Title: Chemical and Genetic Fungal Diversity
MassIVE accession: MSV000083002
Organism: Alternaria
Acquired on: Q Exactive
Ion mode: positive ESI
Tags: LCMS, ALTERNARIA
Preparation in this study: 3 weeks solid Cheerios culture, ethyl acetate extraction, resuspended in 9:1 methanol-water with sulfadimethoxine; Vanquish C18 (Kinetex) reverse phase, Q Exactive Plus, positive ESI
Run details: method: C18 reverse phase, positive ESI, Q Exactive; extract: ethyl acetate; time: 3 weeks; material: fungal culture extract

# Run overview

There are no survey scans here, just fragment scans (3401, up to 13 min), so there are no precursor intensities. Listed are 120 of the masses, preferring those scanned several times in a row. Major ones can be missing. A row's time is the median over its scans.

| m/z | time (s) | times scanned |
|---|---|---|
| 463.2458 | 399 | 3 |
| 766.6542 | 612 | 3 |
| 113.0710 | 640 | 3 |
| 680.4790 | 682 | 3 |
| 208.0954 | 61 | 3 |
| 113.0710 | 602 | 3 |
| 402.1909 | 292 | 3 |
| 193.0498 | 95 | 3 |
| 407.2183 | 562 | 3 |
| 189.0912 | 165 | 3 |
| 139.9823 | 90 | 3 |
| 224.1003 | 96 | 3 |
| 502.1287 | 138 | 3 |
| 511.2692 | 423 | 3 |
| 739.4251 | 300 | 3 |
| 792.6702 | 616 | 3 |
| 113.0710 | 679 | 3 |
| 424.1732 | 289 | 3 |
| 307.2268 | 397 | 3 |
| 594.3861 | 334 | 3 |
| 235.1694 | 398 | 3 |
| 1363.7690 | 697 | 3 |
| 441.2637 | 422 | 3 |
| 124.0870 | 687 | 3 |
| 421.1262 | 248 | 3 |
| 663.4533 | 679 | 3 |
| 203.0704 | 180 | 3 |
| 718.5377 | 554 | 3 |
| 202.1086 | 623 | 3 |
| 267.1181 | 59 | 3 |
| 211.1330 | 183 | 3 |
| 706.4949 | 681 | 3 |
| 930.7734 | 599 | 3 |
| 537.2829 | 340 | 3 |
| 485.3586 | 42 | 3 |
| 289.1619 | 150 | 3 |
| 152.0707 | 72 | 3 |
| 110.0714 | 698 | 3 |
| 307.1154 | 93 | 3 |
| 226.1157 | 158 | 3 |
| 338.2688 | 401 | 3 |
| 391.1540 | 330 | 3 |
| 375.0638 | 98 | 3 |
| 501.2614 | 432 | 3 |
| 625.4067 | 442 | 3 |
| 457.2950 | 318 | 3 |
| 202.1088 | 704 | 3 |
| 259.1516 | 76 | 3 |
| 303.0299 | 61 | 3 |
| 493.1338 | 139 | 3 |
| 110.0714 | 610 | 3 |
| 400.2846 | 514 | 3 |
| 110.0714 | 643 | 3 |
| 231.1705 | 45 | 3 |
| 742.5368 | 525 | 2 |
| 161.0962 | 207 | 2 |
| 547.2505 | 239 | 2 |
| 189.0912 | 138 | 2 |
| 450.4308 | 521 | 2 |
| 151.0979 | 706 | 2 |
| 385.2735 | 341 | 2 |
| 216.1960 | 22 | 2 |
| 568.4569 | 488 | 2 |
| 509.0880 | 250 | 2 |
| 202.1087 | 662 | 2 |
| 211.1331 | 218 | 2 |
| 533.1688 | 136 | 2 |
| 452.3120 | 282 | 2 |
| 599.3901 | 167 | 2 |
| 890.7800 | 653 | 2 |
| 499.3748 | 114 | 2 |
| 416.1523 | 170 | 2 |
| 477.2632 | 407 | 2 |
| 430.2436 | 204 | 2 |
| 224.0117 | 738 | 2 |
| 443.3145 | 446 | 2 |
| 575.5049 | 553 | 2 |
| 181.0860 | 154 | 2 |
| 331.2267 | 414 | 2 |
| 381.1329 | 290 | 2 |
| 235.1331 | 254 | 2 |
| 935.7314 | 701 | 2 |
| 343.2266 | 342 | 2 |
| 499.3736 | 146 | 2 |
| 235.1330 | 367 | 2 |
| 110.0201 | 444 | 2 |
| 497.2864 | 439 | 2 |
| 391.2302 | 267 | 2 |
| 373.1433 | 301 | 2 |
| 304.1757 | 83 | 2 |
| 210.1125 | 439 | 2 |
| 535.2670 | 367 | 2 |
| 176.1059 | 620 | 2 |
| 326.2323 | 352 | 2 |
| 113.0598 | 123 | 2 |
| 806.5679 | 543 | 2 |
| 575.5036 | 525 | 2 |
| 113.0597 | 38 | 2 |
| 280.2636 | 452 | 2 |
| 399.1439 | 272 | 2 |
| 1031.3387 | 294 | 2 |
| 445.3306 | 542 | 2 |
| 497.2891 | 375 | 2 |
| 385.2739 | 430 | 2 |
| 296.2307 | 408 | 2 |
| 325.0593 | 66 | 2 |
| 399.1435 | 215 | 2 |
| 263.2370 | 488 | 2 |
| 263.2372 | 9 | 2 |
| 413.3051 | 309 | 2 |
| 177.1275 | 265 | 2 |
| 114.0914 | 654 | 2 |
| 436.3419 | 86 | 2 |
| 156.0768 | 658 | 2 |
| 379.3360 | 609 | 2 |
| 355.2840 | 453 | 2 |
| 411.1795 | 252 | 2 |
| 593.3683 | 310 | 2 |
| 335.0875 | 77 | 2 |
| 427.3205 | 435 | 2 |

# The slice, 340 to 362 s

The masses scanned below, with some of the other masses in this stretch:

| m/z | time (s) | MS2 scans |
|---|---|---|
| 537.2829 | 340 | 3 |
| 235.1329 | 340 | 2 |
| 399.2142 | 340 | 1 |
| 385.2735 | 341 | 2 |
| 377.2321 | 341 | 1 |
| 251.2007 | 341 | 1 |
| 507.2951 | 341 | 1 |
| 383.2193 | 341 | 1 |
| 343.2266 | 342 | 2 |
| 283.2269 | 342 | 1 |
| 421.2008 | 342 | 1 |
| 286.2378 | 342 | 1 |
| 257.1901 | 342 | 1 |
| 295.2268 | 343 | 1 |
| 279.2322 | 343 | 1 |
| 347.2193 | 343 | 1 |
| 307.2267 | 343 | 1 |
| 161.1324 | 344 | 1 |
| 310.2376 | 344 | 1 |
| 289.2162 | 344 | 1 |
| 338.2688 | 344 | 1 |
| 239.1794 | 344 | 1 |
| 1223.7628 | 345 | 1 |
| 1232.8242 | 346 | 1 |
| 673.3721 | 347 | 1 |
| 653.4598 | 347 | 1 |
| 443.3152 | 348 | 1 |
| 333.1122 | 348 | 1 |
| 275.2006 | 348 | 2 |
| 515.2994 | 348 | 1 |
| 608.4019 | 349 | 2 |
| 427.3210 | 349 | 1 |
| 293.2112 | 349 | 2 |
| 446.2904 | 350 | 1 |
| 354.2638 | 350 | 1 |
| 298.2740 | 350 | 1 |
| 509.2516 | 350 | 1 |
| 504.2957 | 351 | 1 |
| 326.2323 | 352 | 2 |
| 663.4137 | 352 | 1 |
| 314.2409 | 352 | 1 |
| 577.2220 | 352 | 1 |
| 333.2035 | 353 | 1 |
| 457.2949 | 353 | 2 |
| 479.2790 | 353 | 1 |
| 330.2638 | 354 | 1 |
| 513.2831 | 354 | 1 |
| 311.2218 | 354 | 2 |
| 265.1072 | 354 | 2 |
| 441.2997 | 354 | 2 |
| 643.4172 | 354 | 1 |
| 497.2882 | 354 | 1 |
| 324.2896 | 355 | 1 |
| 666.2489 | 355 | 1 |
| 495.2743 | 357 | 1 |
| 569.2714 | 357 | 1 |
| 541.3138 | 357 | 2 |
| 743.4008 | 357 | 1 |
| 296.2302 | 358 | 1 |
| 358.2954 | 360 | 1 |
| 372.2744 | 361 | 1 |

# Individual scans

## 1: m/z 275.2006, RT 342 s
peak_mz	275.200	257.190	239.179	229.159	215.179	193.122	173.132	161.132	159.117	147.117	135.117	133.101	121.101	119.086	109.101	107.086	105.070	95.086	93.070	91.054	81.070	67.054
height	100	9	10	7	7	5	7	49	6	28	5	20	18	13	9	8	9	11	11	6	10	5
Ion formula C18H27O2+; adduct and structure open. Likely class: Fatty Acyls.
Peaks: 67.054 C5H7+; 81.070 C6H9+; 91.054 C7H7+; 93.070 C7H9+; 95.086 C7H11+; 105.070 C8H9+; 107.086 C8H11+; 109.101 C8H13+; 119.086 C9H11+; 121.101 C9H13+; 133.101 C10H13+; 135.117 C10H15+; 147.117 C11H15+; 159.117 C12H15+; 161.132 C12H17+; 173.132 C13H17+; 193.122 C12H17O2+ (C6H10 lost); 215.179 C16H23+ (C2H4O2 lost); 229.159 C16H21O+ (C2H6O lost); 239.179 C18H23+ (2 H2O lost); 257.190 C18H25O+ (H2O lost); 275.200 precursor

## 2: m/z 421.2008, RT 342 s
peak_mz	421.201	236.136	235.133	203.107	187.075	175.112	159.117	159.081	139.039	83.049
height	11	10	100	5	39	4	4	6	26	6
Tentative composition C26H29O5+. This ion alone may not settle the call.
Peaks: 83.049 C5H7O+; 139.039 C7H7O3+; 159.081 C11H11O+; 159.117 C12H15+; 175.112 C12H15O+; 187.075 C12H11O2+; 203.107 C13H15O2+; 235.133 C14H19O3+; 421.201 precursor

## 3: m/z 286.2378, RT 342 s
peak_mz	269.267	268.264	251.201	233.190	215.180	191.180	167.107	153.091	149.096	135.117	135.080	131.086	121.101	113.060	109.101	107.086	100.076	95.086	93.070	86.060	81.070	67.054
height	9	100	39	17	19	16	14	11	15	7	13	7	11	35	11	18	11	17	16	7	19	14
Likely formula C16H31NO3 ([M+H]+, ion C16H32NO3+). This scan alone may not settle the call.
Peaks: 67.054 C5H7+; 81.070 C6H9+; 86.060 C4H8NO+; 93.070 C7H9+; 95.086 C7H11+; 100.076 C5H10NO+; 107.086 C8H11+; 109.101 C8H13+; 113.060 C6H9O2+; 121.101 C9H13+; 131.086 C10H11+; 135.080 C9H11O+; 135.117 C10H15+; 149.096 C10H13O+; 153.091 C9H13O2+; 191.180 C14H23+; 215.180 C16H23+; 233.190 C16H25O+ (2 H2O + NH3 lost); 251.201 C16H27O2+ (H2O + NH3 lost)

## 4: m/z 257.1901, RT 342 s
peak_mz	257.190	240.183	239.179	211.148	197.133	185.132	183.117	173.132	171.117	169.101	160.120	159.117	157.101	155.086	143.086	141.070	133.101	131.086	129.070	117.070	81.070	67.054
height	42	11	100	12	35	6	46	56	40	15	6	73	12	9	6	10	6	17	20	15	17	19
Ion formula C18H25O+; adduct and structure open.
Peaks: 67.054 C5H7+; 81.070 C6H9+; 117.070 C9H9+; 129.070 C10H9+; 131.086 C10H11+; 133.101 C10H13+; 141.070 C11H9+; 143.086 C11H11+; 155.086 C12H11+; 157.101 C12H13+; 159.117 C12H15+ (C6H10O lost); 169.101 C13H13+ (C5H12O lost); 171.117 C13H15+ (C5H10O lost); 173.132 C13H17+ (C5H8O lost); 183.117 C14H15+ (C4H10O lost); 185.132 C14H17+ (C4H8O lost); 197.133 C15H17+ (C3H8O lost); 211.148 C16H19+ (C2H6O lost); 239.179 C18H23+ (H2O lost); 257.190 precursor

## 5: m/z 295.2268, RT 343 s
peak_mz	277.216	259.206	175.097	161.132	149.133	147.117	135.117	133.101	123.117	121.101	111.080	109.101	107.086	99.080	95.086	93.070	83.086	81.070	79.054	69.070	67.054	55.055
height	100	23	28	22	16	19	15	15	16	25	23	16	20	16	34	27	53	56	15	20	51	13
Ion formula C18H31O3+; adduct and structure open.
Peaks: 55.055 C4H7+; 67.054 C5H7+; 69.070 C5H9+; 79.054 C6H7+; 81.070 C6H9+; 83.086 C6H11+; 93.070 C7H9+; 95.086 C7H11+; 99.080 C6H11O+; 107.086 C8H11+; 109.101 C8H13+; 111.080 C7H11O+; 121.101 C9H13+; 123.117 C9H15+; 133.101 C10H13+; 135.117 C10H15+; 147.117 C11H15+; 149.133 C11H17+; 161.132 C12H17+; 259.206 C18H27O+ (2 H2O lost); 277.216 C18H29O2+ (H2O lost)

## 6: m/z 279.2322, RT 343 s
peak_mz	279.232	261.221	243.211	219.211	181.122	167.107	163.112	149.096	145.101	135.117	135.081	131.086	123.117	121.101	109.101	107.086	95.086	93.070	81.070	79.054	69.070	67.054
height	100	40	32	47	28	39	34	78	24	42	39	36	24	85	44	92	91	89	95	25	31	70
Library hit: 8-hydroxy-8-(3-octyloxiran-2-yl)octanoic acid; C18H34O4; [M+H-2H2O]+; CCCCCCCCC1OC1C(O)CCCCCCC(=O)O.
Peaks: 67.054 C5H7+; 69.070 C5H9+; 79.054 C6H7+; 81.070 C6H9+; 93.070 C7H9+; 95.086 C7H11+; 107.086 C8H11+; 109.101 C8H13+; 121.101 C9H13+; 123.117 C9H15+; 131.086 C10H11+; 135.081 C9H11O+; 135.117 C10H15+; 145.101 C11H13+; 149.096 C10H13O+; 163.112 C11H15O+; 167.107 C10H15O2+; 181.122 C11H17O2+ (C7H14 lost); 219.211 C16H27+ (C2H4O2 lost); 243.211 C18H27+ (2 H2O lost); 261.221 C18H29O+ (H2O lost); 279.232 precursor

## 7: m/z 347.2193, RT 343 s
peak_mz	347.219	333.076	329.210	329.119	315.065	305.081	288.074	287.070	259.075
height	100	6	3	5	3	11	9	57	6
Ion formula C19H32NaO4+; adduct and structure open. This ion alone may not settle the call.

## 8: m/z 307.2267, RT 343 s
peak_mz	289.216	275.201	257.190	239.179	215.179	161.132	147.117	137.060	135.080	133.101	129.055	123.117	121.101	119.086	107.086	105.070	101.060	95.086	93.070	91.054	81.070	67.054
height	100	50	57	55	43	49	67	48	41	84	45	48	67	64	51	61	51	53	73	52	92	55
Ion formula C19H31O3+; adduct and structure open.
Peaks: 67.054 C5H7+; 81.070 C6H9+; 91.054 C7H7+; 93.070 C7H9+; 95.086 C7H11+; 101.060 C5H9O2+; 105.070 C8H9+; 107.086 C8H11+; 119.086 C9H11+; 121.101 C9H13+; 123.117 C9H15+; 129.055 C6H9O3+; 133.101 C10H13+; 135.080 C9H11O+; 137.060 C8H9O2+; 147.117 C11H15+; 161.132 C12H17+; 215.179 C16H23+ (C3H8O3 lost); 239.179 C18H23+; 257.190 C18H25O+; 275.201 C18H27O2+ (CH4O lost); 289.216 C19H29O2+ (H2O lost)

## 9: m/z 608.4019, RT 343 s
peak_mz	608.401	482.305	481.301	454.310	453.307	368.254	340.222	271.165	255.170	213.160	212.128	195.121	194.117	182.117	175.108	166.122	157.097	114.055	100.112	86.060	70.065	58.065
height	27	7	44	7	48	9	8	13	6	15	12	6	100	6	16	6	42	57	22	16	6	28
Ion formula C31H54N5O7+; adduct and structure open.
Peaks: 58.065 C3H8N+; 70.065 C4H8N+; 86.060 C4H8NO+; 100.112 C6H14N+; 114.055 C5H8NO2+; 157.097 C7H13N2O2+; 166.122 C10H16NO+; 175.108 C7H15N2O3+; 182.117 C10H16NO2+; 194.117 C11H16NO2+; 212.128 C11H18NO3+; 213.160 C11H21N2O2+; 255.170 C13H23N2O3+; 271.165 C13H23N2O4+; 340.222 C17H30N3O4+; 368.254 C19H34N3O4+; 453.307 C23H41N4O5+; 481.301 C24H41N4O6+; 608.401 precursor

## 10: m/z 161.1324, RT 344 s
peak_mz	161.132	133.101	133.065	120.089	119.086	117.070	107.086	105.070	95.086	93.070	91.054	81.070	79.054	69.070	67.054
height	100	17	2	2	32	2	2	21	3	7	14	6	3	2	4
Ion formula C12H17+; adduct and structure open.
Peaks: 67.054 C5H7+ (C7H10 lost); 69.070 C5H9+ (C7H8 lost); 79.054 C6H7+ (C6H10 lost); 81.070 C6H9+ (C6H8 lost); 91.054 C7H7+ (C5H10 lost); 93.070 C7H9+ (C5H8 lost); 95.086 C7H11+ (C5H6 lost); 105.070 C8H9+ (C4H8 lost); 107.086 C8H11+ (C4H6 lost); 117.070 C9H9+ (C3H8 lost); 119.086 C9H11+ (C3H6 lost); 133.101 C10H13+ (C2H4 lost); 161.132 precursor

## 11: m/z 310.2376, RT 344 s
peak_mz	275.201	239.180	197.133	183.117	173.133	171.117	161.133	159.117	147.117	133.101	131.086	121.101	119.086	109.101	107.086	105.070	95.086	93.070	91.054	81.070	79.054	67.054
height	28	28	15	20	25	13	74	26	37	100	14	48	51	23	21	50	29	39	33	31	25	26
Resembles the [M+NH4]+ spectrum of Androsterone (CC12CCC3C(CCC4CC(O)CCC43C)C1CCC2=O, m/z 308.2584); the precursor differs by +O -CH2. (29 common, 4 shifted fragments) Ion C18H32NO3+, neutral C18H28O3. The link is tentative.
Peaks: 67.054 C5H7+; 79.054 C6H7+; 81.070 C6H9+; 91.054 C7H7+; 93.070 C7H9+; 95.086 C7H11+; 105.070 C8H9+; 107.086 C8H11+; 109.101 C8H13+; 119.086 C9H11+; 121.101 C9H13+; 131.086 C10H11+; 133.101 C10H13+; 147.117 C11H15+; 159.117 C12H15+; 161.133 C12H17+

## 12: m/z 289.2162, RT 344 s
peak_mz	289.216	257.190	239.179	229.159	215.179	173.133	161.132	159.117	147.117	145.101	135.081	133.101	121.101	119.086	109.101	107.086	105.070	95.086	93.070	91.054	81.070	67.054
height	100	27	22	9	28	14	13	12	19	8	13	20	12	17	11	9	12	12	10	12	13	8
Ion formula C19H29O2+; adduct and structure open.
Peaks: 67.054 C5H7+; 81.070 C6H9+; 91.054 C7H7+; 93.070 C7H9+; 95.086 C7H11+; 105.070 C8H9+; 107.086 C8H11+; 109.101 C8H13+; 119.086 C9H11+; 121.101 C9H13+; 133.101 C10H13+; 135.081 C9H11O+; 145.101 C11H13+; 147.117 C11H15+; 159.117 C12H15+; 161.132 C12H17+; 173.133 C13H17+; 215.179 C16H23+ (C3H6O2 lost); 229.159 C16H21O+ (C3H8O lost); 239.179 C18H23+; 257.190 C18H25O+ (CH4O lost); 289.216 precursor

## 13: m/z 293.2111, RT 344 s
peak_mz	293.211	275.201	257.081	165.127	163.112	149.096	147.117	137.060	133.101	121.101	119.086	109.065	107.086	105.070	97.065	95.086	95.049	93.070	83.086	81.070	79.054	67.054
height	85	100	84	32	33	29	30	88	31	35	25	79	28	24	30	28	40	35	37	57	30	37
Likely formula C18H28O3 ([M+H]+, ion C18H29O3+).
Structure candidates for C18H28O3 [M+H]+, most likely first: FA 18:4+1O, CCC=CCC1C(=O)C=CC1CCCCCCCC(=O)O, p=0.13; not listed, p=0.87
Peaks: 67.054 C5H7+; 79.054 C6H7+; 81.070 C6H9+; 83.086 C6H11+; 93.070 C7H9+; 95.049 C6H7O+; 95.086 C7H11+; 97.065 C6H9O+; 105.070 C8H9+; 107.086 C8H11+; 109.065 C7H9O+; 119.086 C9H11+; 121.101 C9H13+; 133.101 C10H13+; 137.060 C8H9O2+; 147.117 C11H15+; 149.096 C10H13O+; 163.112 C11H15O+; 165.127 C11H17O+; 275.201 C18H27O2+ (H2O lost); 293.211 precursor

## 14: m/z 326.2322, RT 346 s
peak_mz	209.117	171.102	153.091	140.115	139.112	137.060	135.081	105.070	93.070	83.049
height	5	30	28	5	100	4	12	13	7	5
Likely formula C18H28O4 ([M+NH4]+, ion C18H32NO4+).
Peaks: 83.049 C5H7O+; 93.070 C7H9+; 105.070 C8H9+; 135.081 C9H11O+; 137.060 C8H9O2+; 139.112 C9H15O+; 153.091 C9H13O2+; 171.102 C9H15O3+; 209.117 C12H17O3+

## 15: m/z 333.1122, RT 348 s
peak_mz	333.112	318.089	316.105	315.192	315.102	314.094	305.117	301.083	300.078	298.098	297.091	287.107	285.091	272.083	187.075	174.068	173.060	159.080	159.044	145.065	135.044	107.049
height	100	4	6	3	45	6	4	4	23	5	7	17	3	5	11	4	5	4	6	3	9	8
Ion formula C21H17O4+; adduct and structure open.
Peaks: 107.049 C7H7O+; 135.044 C8H7O2+; 145.065 C10H9O+; 159.044 C10H7O2+; 159.080 C11H11O+; 173.060 C11H9O2+; 187.075 C12H11O2+; 272.083 C19H12O2+•; 285.091 C20H13O2+ (CH4O2 lost); 287.107 C20H15O2+ (CH2O2 lost); 297.091 C21H13O2+ (2 H2O lost); 298.098 C21H14O2+•; 300.078 C20H12O3+•; 305.117 C20H17O3+ (CO lost); 314.094 C21H14O3+•; 315.102 C21H15O3+ (H2O lost); 333.112 precursor

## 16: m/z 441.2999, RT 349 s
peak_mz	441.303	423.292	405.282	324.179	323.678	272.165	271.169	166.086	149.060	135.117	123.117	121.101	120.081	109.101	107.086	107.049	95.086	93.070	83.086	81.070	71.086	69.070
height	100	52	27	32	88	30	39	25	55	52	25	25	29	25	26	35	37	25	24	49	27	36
Small ions: 135.117 C10H15+, 123.117 C9H15+, 121.101 C9H13+, 120.081 C8H10N+, 109.101 C8H13+, 107.086 C8H11+, 107.049 C7H7O+, 95.086 C7H11+, 93.070 C7H9+, 83.086 C6H11+, 81.070 C6H9+, 71.086 C5H11+, 69.070 C5H9+. Possible markers: 120.081 (phenylalanine immonium). No formula scored well. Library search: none.

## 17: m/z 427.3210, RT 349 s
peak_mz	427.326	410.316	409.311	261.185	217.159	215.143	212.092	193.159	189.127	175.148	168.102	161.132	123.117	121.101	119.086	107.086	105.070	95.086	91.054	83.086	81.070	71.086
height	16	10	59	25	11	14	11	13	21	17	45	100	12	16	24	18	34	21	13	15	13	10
Likely formula C28H42O3 ([M+H]+, ion C28H43O3+).
Peaks: 71.086 C5H11+; 81.070 C6H9+; 83.086 C6H11+; 91.054 C7H7+; 95.086 C7H11+; 105.070 C8H9+; 107.086 C8H11+; 119.086 C9H11+; 121.101 C9H13+; 123.117 C9H15+; 161.132 C12H17+; 175.148 C13H19+; 189.127 C13H17O+; 193.159 C13H21O+; 215.143 C15H19O+; 217.159 C15H21O+; 261.185 C17H25O2+; 409.311 C28H41O2+ (H2O lost)

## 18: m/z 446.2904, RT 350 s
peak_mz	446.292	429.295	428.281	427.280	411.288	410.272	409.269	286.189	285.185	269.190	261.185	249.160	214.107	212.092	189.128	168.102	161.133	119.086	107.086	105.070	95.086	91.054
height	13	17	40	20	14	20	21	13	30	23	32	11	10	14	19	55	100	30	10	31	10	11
Ion formula C26H40NO5+; adduct and structure open.
Peaks: 91.054 C7H7+; 95.086 C7H11+; 105.070 C8H9+; 107.086 C8H11+; 119.086 C9H11+; 161.133 C12H17+; 168.102 C9H14NO2+; 189.128 C13H17O+; 212.092 C10H14NO4+; 214.107 C10H16NO4+; 261.185 C17H25O2+; 269.190 C19H25O+; 285.185 C19H25O2+; 428.281 C26H38NO4+ (H2O lost); 446.292 precursor

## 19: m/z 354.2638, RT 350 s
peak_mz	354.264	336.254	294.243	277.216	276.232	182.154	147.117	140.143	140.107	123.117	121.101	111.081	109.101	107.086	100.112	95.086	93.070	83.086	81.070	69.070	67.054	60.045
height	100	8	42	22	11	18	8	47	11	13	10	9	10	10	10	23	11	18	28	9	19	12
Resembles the [M+CH3CN+H]+ spectrum of 8-hydroxy-8-(3-octyloxiran-2-yl)octanoic acid (CCCCCCCCC1OC1C(O)CCCCCCC(=O)O, m/z 356.2795); the precursor differs by -H2. (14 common, 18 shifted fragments) Ion C20H36NO4+, neutral C18H32O4. The formula is firmer than the structure.
Peaks: 60.045 C2H6NO+; 67.054 C5H7+; 69.070 C5H9+; 81.070 C6H9+; 83.086 C6H11+; 93.070 C7H9+; 95.086 C7H11+; 107.086 C8H11+; 109.101 C8H13+; 121.101 C9H13+; 123.117 C9H15+; 140.107 C8H14NO+; 140.143 C9H18N+; 147.117 C11H15+; 182.154 C11H20NO+; 276.232 C18H30NO+ (C2H6O3 lost); 277.216 C18H29O2+ (C2H7NO2 lost); 294.243 C18H32NO2+ (C2H4O2 lost); 336.254 C20H34NO3+ (H2O lost); 354.264 precursor

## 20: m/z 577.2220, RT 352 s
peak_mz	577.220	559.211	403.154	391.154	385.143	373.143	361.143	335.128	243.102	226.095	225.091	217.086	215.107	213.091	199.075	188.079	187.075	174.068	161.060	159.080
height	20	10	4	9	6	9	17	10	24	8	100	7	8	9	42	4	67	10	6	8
Level 4: C36H32O7 | [M+H]+.
Peaks: 159.080 C11H11O+; 161.060 C10H9O2+; 187.075 C12H11O2+; 199.075 C13H11O2+; 213.091 C14H13O2+; 215.107 C14H15O2+; 217.086 C13H13O3+; 225.091 C15H13O2+; 243.102 C15H15O3+; 335.128 C21H19O4+; 361.143 C23H21O4+; 373.143 C24H21O4+; 385.143 C25H21O4+; 391.154 C24H23O5+; 403.154 C25H23O5+; 559.211 C36H31O6+ (H2O lost); 577.220 precursor

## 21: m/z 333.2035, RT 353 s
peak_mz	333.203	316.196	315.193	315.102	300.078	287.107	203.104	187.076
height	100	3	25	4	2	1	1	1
Tentative composition C18H30NaO4+.
Peaks: 203.104 C11H16NaO2+; 315.193 C18H28NaO3+ (H2O lost); 333.203 precursor

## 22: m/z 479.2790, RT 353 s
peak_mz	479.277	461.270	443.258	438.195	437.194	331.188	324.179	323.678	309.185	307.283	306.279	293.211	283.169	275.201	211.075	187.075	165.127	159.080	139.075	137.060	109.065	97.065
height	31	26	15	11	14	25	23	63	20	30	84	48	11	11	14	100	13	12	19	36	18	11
Tentative composition C30H39O5+. This ion alone may not settle the call.
Peaks: 97.065 C6H9O+; 109.065 C7H9O+; 137.060 C8H9O2+; 139.075 C8H11O2+; 159.080 C11H11O+; 165.127 C11H17O+; 187.075 C12H11O2+; 211.075 C14H11O2+; 275.201 C18H27O2+; 283.169 C19H23O2+; 293.211 C18H29O3+; 309.185 C21H25O2+; 443.258 C30H35O3+ (2 H2O lost); 461.270 C30H37O4+ (H2O lost); 479.277 precursor

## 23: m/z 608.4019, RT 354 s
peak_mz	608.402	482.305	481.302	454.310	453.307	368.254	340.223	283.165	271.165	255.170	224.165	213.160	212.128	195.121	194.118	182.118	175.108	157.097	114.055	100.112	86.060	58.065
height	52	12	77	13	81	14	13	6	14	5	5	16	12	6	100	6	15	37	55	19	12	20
Likely formula C31H53N5O7 ([M+H]+, ion C31H54N5O7+).
Structure candidates for C31H53N5O7 [M+H]+, most likely first: CCC(C)C1NC(=O)C2CCCN2C(=O)C(C(C)CC)OC(=O)CCNC(=O)C(C)N(C)C(=O)C(C(C)CC)N(C)C1=O, p=0.07; CCC(C)C1N=C(O)C2CCCN2C(=O)C(CC(C)C)OC(=O)CCN=C(O)C(C)N(C)C(=O)C(C(C)CC)N(C)C1=O, p=0.06; not listed, p=0.87
Peaks: 58.065 C3H8N+; 86.060 C4H8NO+; 100.112 C6H14N+; 114.055 C5H8NO2+; 157.097 C7H13N2O2+; 175.108 C7H15N2O3+; 182.118 C10H16NO2+; 194.118 C11H16NO2+; 212.128 C11H18NO3+; 213.160 C11H21N2O2+; 224.165 C13H22NO2+; 255.170 C13H23N2O3+; 271.165 C13H23N2O4+; 283.165 C14H23N2O4+; 340.223 C17H30N3O4+; 368.254 C19H34N3O4+; 453.307 C23H41N4O5+; 481.302 C24H41N4O6+; 608.402 precursor

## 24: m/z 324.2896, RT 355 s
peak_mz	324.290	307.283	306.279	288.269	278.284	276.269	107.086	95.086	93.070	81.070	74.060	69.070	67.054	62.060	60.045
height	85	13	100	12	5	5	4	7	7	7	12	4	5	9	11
Ion formula C20H38NO2+; adduct and structure open.
Peaks: 60.045 C2H6NO+; 62.060 C2H8NO+; 67.054 C5H7+; 69.070 C5H9+; 74.060 C3H8NO+; 81.070 C6H9+; 93.070 C7H9+; 95.086 C7H11+; 107.086 C8H11+; 276.269 C19H34N+ (CH4O2 lost); 278.284 C19H36N+ (CH2O2 lost); 288.269 C20H34N+ (2 H2O lost); 306.279 C20H36NO+ (H2O lost); 324.290 precursor

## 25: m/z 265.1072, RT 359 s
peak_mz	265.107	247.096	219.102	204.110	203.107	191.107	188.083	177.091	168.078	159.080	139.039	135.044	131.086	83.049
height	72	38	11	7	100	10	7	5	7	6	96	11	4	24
Ion formula C14H17O5+; adduct and structure open.
Peaks: 83.049 C5H7O+; 131.086 C10H11+; 135.044 C8H7O2+; 139.039 C7H7O3+; 159.080 C11H11O+; 177.091 C11H13O2+ (C3H4O3 lost); 191.107 C12H15O2+ (C2H2O3 lost); 203.107 C13H15O2+ (CH2O3 lost); 219.102 C13H15O3+ (CH2O2 lost); 247.096 C14H15O4+ (H2O lost); 265.107 precursor

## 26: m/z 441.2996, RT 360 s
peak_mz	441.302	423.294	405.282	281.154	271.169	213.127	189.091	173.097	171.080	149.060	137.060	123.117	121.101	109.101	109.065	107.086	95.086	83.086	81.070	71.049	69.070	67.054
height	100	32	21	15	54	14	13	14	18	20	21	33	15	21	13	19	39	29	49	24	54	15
Ion formula C28H41O4+; adduct and structure open.
Peaks: 67.054 C5H7+; 69.070 C5H9+; 71.049 C4H7O+; 81.070 C6H9+; 83.086 C6H11+; 95.086 C7H11+; 107.086 C8H11+; 109.065 C7H9O+; 109.101 C8H13+; 121.101 C9H13+; 123.117 C9H15+; 137.060 C8H9O2+; 149.060 C9H9O2+; 171.080 C12H11O+; 173.097 C12H13O+; 189.091 C12H13O2+; 213.127 C15H17O+; 271.169 C18H23O2+; 281.154 C19H21O2+; 441.302 precursor

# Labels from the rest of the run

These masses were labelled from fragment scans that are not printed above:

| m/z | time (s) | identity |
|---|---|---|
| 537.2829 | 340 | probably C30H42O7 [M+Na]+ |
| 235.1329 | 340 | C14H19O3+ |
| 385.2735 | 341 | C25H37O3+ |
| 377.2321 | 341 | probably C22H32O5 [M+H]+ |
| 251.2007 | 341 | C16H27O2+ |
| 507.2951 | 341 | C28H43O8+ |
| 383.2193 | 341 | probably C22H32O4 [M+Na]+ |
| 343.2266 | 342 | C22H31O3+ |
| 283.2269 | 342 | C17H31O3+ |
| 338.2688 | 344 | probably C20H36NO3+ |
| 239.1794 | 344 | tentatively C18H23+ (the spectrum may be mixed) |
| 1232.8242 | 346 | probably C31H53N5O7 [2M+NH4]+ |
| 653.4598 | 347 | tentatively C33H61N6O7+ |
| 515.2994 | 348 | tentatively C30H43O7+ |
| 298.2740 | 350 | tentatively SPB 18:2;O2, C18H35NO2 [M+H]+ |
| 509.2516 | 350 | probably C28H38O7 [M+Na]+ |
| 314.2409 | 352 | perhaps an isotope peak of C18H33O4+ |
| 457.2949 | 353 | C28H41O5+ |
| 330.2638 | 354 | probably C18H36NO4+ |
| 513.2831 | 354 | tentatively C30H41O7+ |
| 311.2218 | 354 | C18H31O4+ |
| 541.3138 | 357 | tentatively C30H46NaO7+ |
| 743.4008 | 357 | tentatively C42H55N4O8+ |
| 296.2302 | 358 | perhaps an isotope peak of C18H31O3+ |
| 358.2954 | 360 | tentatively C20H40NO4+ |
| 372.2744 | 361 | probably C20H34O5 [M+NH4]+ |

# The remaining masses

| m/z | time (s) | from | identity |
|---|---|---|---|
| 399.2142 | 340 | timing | probably [M+Na]+ of the molecule that gives 377.2321 (C22H32O5) |
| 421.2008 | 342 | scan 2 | tentatively C26H29O5+ |
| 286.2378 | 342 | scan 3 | probably C16H31NO3 [M+H]+ |
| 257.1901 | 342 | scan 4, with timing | probably [M+H-2H2O]+ of the molecule that gives 310.2376 (C18H28O3) |
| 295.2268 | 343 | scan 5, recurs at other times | C18H31O3+ (perhaps background, or a peak's tail) |
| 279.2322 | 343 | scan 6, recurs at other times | putatively 8-hydroxy-8-(3-octyloxiran-2-yl)octanoic acid, C18H34O4 [M+H-2H2O]+ (perhaps background, or a peak's tail) |
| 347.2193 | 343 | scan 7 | probably C19H32NaO4+ |
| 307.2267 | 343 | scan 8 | C19H31O3+ |
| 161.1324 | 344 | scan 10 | C12H17+ |
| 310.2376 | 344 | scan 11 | probably C18H28O3 [M+NH4]+ |
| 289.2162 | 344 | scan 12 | C19H29O2+ |
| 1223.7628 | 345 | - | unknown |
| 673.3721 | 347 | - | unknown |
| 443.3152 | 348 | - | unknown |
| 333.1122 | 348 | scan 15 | C21H17O4+ |
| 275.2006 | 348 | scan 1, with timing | probably [M+H-H2O]+ of the molecule that gives 310.2376 (C18H28O3) |
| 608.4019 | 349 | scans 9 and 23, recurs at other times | probably C31H53N5O7 [M+H]+ (perhaps background, or a peak's tail) |
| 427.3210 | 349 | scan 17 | probably C28H42O3 [M+H]+ |
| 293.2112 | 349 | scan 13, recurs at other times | probably C18H28O3 [M+H]+ (perhaps background, or a peak's tail) |
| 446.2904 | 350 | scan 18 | C26H40NO5+ |
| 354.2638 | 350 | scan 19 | probably C18H32O4 [M+CH3CN+H]+ |
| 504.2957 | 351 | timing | probably [M+NH4]+ of the molecule that gives 509.2516 (C28H38O7) |
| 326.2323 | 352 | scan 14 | probably C18H28O4 [M+NH4]+ |
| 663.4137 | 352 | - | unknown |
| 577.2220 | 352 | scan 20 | probably C36H32O7 [M+H]+ |
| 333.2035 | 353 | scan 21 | tentatively C18H30NaO4+ |
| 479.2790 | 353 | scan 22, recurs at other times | tentatively C30H39O5+ (perhaps background, or a peak's tail) |
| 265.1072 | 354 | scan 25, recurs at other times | C14H17O5+ (perhaps background, or a peak's tail) |
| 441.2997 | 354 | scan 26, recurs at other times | C28H41O4+ (perhaps background, or a peak's tail) |
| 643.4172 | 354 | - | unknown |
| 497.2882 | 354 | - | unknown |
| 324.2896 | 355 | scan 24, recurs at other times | C20H38NO2+ (perhaps background, or a peak's tail) |
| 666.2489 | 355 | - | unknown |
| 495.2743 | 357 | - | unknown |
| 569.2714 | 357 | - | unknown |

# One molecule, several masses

- At 341 s, 2 masses probably come from one molecule, C22H32O5: 377.2321 [M+H]+ and 399.2142 [M+Na]+.
- At 344 s, 3 masses probably come from one molecule, C18H28O3: 310.2376 [M+NH4]+, 275.2006 [M+H-H2O]+ and 257.1901 [M+H-2H2O]+.
- At 350 s, 2 masses probably come from one molecule, C28H38O7: 509.2516 [M+Na]+ and 504.2957 [M+NH4]+.